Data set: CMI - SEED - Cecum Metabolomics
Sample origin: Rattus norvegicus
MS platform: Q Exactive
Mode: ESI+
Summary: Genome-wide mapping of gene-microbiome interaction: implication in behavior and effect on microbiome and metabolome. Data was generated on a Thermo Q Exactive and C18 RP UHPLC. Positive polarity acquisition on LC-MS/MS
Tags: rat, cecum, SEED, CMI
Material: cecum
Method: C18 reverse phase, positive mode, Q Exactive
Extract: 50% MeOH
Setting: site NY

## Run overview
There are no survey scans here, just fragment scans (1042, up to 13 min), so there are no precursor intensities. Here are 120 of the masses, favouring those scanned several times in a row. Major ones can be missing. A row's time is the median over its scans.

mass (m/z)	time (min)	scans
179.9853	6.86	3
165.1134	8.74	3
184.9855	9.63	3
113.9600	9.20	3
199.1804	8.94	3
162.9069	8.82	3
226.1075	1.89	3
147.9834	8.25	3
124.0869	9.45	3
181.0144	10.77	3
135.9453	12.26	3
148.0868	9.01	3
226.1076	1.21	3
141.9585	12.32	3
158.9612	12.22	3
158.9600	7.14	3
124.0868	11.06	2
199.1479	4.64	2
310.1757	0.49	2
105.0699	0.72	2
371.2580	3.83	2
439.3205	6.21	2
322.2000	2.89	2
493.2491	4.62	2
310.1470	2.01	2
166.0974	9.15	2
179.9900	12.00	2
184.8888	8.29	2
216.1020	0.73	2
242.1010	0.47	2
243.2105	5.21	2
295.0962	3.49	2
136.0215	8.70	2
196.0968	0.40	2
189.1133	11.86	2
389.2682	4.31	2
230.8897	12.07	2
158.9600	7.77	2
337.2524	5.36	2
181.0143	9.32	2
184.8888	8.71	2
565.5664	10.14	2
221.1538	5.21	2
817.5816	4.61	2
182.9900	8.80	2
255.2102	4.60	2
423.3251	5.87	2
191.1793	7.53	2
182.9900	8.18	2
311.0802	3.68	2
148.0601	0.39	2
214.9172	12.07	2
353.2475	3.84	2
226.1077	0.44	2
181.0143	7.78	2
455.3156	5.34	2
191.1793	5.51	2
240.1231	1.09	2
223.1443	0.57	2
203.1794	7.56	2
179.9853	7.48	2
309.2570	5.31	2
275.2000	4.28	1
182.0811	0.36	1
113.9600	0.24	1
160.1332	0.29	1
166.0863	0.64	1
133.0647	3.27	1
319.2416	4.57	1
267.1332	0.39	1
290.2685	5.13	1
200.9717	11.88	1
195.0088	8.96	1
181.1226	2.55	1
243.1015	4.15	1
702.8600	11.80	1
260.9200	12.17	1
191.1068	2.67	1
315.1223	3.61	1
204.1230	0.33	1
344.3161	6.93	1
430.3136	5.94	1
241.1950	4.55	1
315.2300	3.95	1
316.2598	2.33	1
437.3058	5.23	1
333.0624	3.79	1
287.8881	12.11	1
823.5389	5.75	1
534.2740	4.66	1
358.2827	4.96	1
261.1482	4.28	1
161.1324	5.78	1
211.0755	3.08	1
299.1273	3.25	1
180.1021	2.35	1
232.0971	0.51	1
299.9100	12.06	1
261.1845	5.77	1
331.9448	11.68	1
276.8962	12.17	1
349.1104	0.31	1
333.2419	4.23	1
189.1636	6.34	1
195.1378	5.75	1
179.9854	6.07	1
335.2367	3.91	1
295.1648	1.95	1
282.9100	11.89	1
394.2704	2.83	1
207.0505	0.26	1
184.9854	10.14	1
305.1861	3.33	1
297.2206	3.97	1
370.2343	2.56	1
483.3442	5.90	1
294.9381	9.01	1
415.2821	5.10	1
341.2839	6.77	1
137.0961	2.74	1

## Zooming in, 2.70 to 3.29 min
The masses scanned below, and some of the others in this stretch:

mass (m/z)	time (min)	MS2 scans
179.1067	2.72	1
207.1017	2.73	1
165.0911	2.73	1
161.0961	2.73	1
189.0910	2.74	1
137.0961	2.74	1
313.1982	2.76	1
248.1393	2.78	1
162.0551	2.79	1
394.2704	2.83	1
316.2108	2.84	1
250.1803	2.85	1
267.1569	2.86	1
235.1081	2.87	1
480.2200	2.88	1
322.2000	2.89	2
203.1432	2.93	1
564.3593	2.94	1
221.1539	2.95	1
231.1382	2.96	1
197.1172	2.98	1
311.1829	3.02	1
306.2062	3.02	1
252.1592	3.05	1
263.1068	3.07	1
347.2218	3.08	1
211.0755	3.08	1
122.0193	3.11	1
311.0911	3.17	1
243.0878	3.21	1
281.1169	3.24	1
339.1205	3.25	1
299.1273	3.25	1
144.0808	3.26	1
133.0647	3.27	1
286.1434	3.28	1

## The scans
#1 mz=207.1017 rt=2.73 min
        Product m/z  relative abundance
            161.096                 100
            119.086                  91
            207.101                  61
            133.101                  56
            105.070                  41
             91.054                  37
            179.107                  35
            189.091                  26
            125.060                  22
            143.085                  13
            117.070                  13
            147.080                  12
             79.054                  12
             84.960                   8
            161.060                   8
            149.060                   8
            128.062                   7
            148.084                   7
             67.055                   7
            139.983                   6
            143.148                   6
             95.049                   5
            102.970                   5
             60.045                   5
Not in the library, but it fragments like 2-Methyl-3-methoxy-4-phenylbutyric acid (COC(Cc1ccccc1)C(C)C(=O)O) offset by -2.0157 = -H2. Likely C12H14O3, observed as [M+H]+. The link is tentative.
Peak formulas, by exact mass: 67.055 = C5H7+; 79.054 = C6H7+; 91.054 = C7H7+; 105.070 = C8H9+; 117.070 = C9H9+; 119.086 = C9H11+; 133.101 = C10H13+; 143.085 = C11H11+; 147.080 = C10H11O+; 149.060 = C9H9O2+; 161.060 = C10H9O2+; 161.096 = C11H13O+; 179.107 = C11H15O2+; 189.091 = C12H13O2+; 207.101 = C12H15O3+ precursor

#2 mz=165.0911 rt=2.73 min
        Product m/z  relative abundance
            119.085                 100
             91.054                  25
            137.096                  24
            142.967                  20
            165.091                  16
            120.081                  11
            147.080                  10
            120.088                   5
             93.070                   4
Level 4: C10H13O2+.
Peak formulas, by exact mass: 91.054 = C7H7+; 93.070 = C7H9+; 119.085 = C9H11+; 137.096 = C9H13O+; 147.080 = C10H11O+; 165.091 = C10H13O2+ precursor

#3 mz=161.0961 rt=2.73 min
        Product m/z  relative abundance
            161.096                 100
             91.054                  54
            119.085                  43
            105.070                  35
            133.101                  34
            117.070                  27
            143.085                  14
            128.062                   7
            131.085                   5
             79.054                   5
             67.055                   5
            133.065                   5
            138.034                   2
Ion formula C11H13O+; adduct and structure open.
Peak formulas, by exact mass: 67.055 = C5H7+; 79.054 = C6H7+; 91.054 = C7H7+; 105.070 = C8H9+; 117.070 = C9H9+; 119.085 = C9H11+; 128.062 = C10H8+•; 131.085 = C10H11+; 133.065 = C9H9O+; 133.101 = C10H13+; 143.085 = C11H11+; 161.096 = C11H13O+ precursor

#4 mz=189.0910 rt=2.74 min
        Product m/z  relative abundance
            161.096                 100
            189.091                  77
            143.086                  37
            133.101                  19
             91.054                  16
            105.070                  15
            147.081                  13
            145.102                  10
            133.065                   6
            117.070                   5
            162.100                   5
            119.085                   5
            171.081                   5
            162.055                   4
Elutes with scan 1, and together they fit one molecule, C12H14O3, as [M+H]+ there and [M+H-H2O]+ here. So this ion is probably C12H13O2+.
Possible structures for C12H14O3 [M+H-H2O]+ (probability): 7-(5-oxocyclopenten-1-yl)hept-5-ynoic acid, O=C(O)CCCC#CCC1=CCCC1=O 7%; 9-butylidene-8,10-dioxatricyclo[4.3.1.01,6]dec-4-en-7-one, CCCC=C1OC(=O)C23C=CCCC12O3 3%; something else 90%
Peak formulas, by exact mass: 91.054 = C7H7+; 105.070 = C8H9+; 117.070 = C9H9+; 119.085 = C9H11+; 133.065 = C9H9O+; 133.101 = C10H13+; 143.086 = C11H11+; 147.081 = C10H11O+; 161.096 = C11H13O+; 171.081 = C12H11O+; 189.091 = C12H13O2+ precursor

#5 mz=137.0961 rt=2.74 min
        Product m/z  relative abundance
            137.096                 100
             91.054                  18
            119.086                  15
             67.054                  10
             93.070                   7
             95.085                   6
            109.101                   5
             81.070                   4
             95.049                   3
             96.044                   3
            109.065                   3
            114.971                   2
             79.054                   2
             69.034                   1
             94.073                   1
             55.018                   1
Ion formula C9H13O+; adduct and structure open.
Peak formulas, by exact mass: 67.054 = C5H7+; 69.034 = C4H5O+; 79.054 = C6H7+; 81.070 = C6H9+; 91.054 = C7H7+; 93.070 = C7H9+; 95.049 = C6H7O+; 95.085 = C7H11+; 109.065 = C7H9O+; 109.101 = C8H13+; 119.086 = C9H11+; 137.096 = C9H13O+ precursor

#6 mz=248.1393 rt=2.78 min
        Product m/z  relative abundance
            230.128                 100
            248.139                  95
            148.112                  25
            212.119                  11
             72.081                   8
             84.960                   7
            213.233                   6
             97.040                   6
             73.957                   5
Likely formula C13H17N3O2 ([M+H]+, ion C13H18N3O2+).
Possible structures for C13H17N3O2 [M+H]+ (probability): OC12ONC(c3ccccn3)C1N1CCC2CC1 6%; 5-[(3-cyano-4,6-dimethyl-2-pyridinyl)amino]pentanoic acid, Cc1cc(C)c(C#N)c(NCCCCC(=O)O)n1 4%; something else 90%
Peak formulas, by exact mass: 72.081 = C4H10N+; 97.040 = C4H5N2O+; 148.112 = C10H14N+; 212.119 = C13H14N3+; 230.128 = C13H16N3O+; 248.139 = C13H18N3O2+ precursor

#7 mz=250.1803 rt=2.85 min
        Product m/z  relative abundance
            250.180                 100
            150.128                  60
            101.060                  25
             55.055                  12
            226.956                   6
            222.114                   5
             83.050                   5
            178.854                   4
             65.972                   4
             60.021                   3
Ion formula C15H24NO2+; adduct and structure open.
Peak formulas, by exact mass: 55.055 = C4H7+; 83.050 = C5H7O+; 101.060 = C5H9O2+; 150.128 = C10H16N+; 250.180 = C15H24NO2+ precursor

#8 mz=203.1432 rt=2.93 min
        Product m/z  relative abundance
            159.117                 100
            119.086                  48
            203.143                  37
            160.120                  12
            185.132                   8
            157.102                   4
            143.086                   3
Ion formula C14H19O+; adduct and structure open. May be an in-source fragment.
Peak formulas, by exact mass: 119.086 = C9H11+; 159.117 = C12H15+; 185.132 = C14H17+; 203.143 = C14H19O+ precursor

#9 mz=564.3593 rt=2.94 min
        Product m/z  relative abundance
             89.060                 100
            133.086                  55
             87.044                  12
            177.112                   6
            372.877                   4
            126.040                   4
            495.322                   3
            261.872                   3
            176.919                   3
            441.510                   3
dodecaethylene glycol, OCCOCCOCCOCCOCCOCCOCCOCCOCCOCCOCCOCCO; C24H50O13, [M+NH4]+. No standard was run.
Possible structures for C24H50O13 [M+NH4]+ (probability): dodecaethylene glycol, OCCOCCOCCOCCOCCOCCOCCOCCOCCOCCOCCOCCO 96%; something else 4%
Peak formulas, by exact mass: 87.044 = C4H7O2+; 89.060 = C4H9O2+ from *CCOCCO; 133.086 = C6H13O3+ from *CCOCCOCCO; 177.112 = C8H17O4+ from *CCOCCOCCOCCO

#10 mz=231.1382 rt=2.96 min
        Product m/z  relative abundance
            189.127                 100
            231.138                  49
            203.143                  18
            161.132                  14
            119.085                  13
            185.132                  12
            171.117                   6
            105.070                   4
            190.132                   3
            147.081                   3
Ion formula C15H19O2+; adduct and structure open.
Peak formulas, by exact mass: 119.085 = C9H11+; 161.132 = C12H17+; 171.117 = C13H15+; 185.132 = C14H17+; 189.127 = C13H17O+; 203.143 = C14H19O+; 231.138 = C15H19O2+ precursor

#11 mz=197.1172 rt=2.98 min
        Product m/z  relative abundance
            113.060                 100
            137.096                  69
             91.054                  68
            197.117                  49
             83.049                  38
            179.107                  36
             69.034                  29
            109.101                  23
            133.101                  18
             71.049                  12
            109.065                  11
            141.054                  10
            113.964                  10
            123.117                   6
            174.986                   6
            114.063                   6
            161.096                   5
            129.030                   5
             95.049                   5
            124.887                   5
Ion formula C11H17O3+; adduct and structure open.
Peak formulas, by exact mass: 69.034 = C4H5O+; 71.049 = C4H7O+; 83.049 = C5H7O+; 91.054 = C7H7+; 95.049 = C6H7O+; 109.065 = C7H9O+; 109.101 = C8H13+; 113.060 = C6H9O2+; 123.117 = C9H15+; 133.101 = C10H13+; 137.096 = C9H13O+; 141.054 = C7H9O3+; 161.096 = C11H13O+; 179.107 = C11H15O2+; 197.117 = C11H17O3+ precursor

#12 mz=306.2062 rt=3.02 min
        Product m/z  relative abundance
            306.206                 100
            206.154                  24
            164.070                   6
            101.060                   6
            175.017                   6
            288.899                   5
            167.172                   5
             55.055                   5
Ion formula C18H28NO3+; adduct and structure open.
Peak formulas, by exact mass: 55.055 = C4H7+; 101.060 = C5H9O2+; 164.070 = C9H10NO2+; 206.154 = C13H20NO+; 306.206 = C18H28NO3+ precursor

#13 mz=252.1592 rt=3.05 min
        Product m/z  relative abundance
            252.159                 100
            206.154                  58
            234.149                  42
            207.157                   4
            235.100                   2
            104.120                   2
Likely formula C14H21NO3 ([M+H]+, ion C14H22NO3+).
Possible structures for C14H21NO3 [M+H]+ (probability): CC(C)CC(NCCc1ccc(O)cc1)C(=O)O 10%; 8-(5-hydroxy-6-methyl-2-pyridinyl)octanoic acid, Cc1nc(CCCCCCCC(=O)O)ccc1O 6%; 2-[(2-hydroxy-2-phenylethyl)amino]-4-methylpentanoic acid, CC(C)CC(NCC(O)c1ccccc1)C(=O)O 5%; something else 79%
Peak formulas, by exact mass: 206.154 = C13H20NO+; 234.149 = C14H20NO2+; 252.159 = C14H22NO3+ precursor

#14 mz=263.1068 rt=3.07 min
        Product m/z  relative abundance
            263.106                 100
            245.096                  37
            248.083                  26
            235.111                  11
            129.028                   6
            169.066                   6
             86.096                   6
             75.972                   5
C18H15O2+ fits the precursor's mass; [M+H]+ of C18H14O2. Structure not assigned.
Peak formulas, by exact mass: 169.066 = C12H9O+; 235.111 = C17H15O+; 245.096 = C18H13O+; 248.083 = C17H12O2+•; 263.106 = C18H15O2+ precursor

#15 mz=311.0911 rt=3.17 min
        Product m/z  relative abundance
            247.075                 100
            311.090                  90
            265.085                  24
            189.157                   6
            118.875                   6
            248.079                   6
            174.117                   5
Likely formula C18H14O5 ([M+H]+, ion C18H15O5+).
Peak formulas, by exact mass: 247.075 = C17H11O2+; 265.085 = C17H13O3+; 311.090 = C18H15O5+ precursor

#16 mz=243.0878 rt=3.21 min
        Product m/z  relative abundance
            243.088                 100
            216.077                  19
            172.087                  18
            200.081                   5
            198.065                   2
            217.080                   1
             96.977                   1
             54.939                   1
lumichrome, Cc1cc2nc3[nH]c(=O)[nH]c(=O)c3nc2cc1C; C12H10N4O2, [M+H]+. No standard was run. Likely class: Pteridines and derivatives.
Possible structures for C12H10N4O2 [M+H]+ (probability): lumichrome, Cc1cc2nc3[nH]c(=O)[nH]c(=O)c3nc2cc1C 94%; something else 6%
Peak formulas, by exact mass: 172.087 = C10H10N3+; 198.065 = C11H8N3O+; 200.081 = C11H10N3O+; 216.077 = C11H10N3O2+; 243.088 = C12H11N4O2+ precursor

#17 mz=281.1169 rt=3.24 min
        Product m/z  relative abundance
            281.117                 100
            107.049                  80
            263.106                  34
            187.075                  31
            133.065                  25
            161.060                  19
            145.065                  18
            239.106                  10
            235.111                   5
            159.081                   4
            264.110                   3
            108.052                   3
Ion formula C18H17O3+; adduct and structure open.
Peak formulas, by exact mass: 107.049 = C7H7O+; 133.065 = C9H9O+; 145.065 = C10H9O+; 159.081 = C11H11O+; 161.060 = C10H9O2+; 187.075 = C12H11O2+; 235.111 = C17H15O+; 239.106 = C16H15O2+; 263.106 = C18H15O2+; 281.117 = C18H17O3+ precursor

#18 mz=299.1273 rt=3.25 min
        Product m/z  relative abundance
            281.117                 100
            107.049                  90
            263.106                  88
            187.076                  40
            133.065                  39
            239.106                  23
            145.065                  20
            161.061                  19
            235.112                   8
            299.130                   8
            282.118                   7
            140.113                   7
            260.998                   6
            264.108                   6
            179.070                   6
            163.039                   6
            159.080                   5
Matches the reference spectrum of Enterolactone. Formula C18H18O4, ion [M+H]+, structure C1(Cc2cccc(O)c2)COC(=O)C1Cc1cccc(O)c1.
Peak formulas, by exact mass: 107.049 = C7H7O+ from *Cc1cccc(O)c1; 133.065 = C9H9O+; 145.065 = C10H9O+; 159.080 = C11H11O+; 161.061 = C10H9O2+; 179.070 = C10H11O3+; 187.076 = C12H11O2+; 235.112 = C17H15O+; 239.106 = C16H15O2+; 263.106 = C18H15O2+; 281.117 = C18H17O3+; 299.130 = C18H19O4+ precursor

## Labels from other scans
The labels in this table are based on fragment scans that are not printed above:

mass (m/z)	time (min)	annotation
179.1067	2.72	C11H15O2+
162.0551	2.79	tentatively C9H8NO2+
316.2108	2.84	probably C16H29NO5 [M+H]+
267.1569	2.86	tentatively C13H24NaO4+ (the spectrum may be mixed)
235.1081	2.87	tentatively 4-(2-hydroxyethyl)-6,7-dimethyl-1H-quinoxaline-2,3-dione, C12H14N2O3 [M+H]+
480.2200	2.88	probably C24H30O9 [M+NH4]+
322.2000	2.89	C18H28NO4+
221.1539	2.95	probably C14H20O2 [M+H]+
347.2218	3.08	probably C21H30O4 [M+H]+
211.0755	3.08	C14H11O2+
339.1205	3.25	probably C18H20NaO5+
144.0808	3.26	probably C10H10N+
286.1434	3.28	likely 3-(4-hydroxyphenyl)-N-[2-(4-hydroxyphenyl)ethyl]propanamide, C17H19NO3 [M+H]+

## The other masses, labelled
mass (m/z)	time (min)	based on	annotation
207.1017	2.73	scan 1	probably C12H14O3 [M+H]+
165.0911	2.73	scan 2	C10H13O2+
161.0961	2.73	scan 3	C11H13O+
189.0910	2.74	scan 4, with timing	probably [M+H-H2O]+ of the molecule that gives 207.1017 (C12H14O3)
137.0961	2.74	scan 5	C9H13O+
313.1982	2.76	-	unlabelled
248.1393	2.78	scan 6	probably C13H17N3O2 [M+H]+
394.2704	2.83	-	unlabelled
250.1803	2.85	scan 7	C15H24NO2+
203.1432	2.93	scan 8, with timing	probably [M+H-H2O]+ of the molecule that gives 221.1539 (C14H20O2)
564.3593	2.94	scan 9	dodecaethylene glycol, C24H50O13 [M+NH4]+, usually a lab contaminant
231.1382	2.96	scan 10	C15H19O2+
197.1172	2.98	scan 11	C11H17O3+
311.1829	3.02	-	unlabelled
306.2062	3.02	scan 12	C18H28NO3+
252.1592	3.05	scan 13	probably C14H21NO3 [M+H]+
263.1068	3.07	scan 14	probably C18H14O2 [M+H]+
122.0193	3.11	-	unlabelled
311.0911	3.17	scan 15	probably C18H14O5 [M+H]+
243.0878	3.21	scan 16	lumichrome, C12H10N4O2 [M+H]+
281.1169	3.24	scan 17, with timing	probably [M+H-H2O]+ of the molecule that gives 299.1273 (putatively Enterolactone)
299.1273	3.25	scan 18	putatively Enterolactone, C18H18O4 [M+H]+
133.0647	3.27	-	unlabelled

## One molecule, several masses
- At 2.73 min, 2 masses probably come from one molecule, C12H14O3: 207.1017 [M+H]+ and 189.0910 [M+H-H2O]+.
- At 2.95 min, 2 masses probably come from one molecule, C14H20O2: 221.1539 [M+H]+ and 203.1432 [M+H-H2O]+.
- At 3.25 min, 2 masses probably come from one molecule, putatively Enterolactone (C18H18O4): 299.1273 [M+H]+ and 281.1169 [M+H-H2O]+.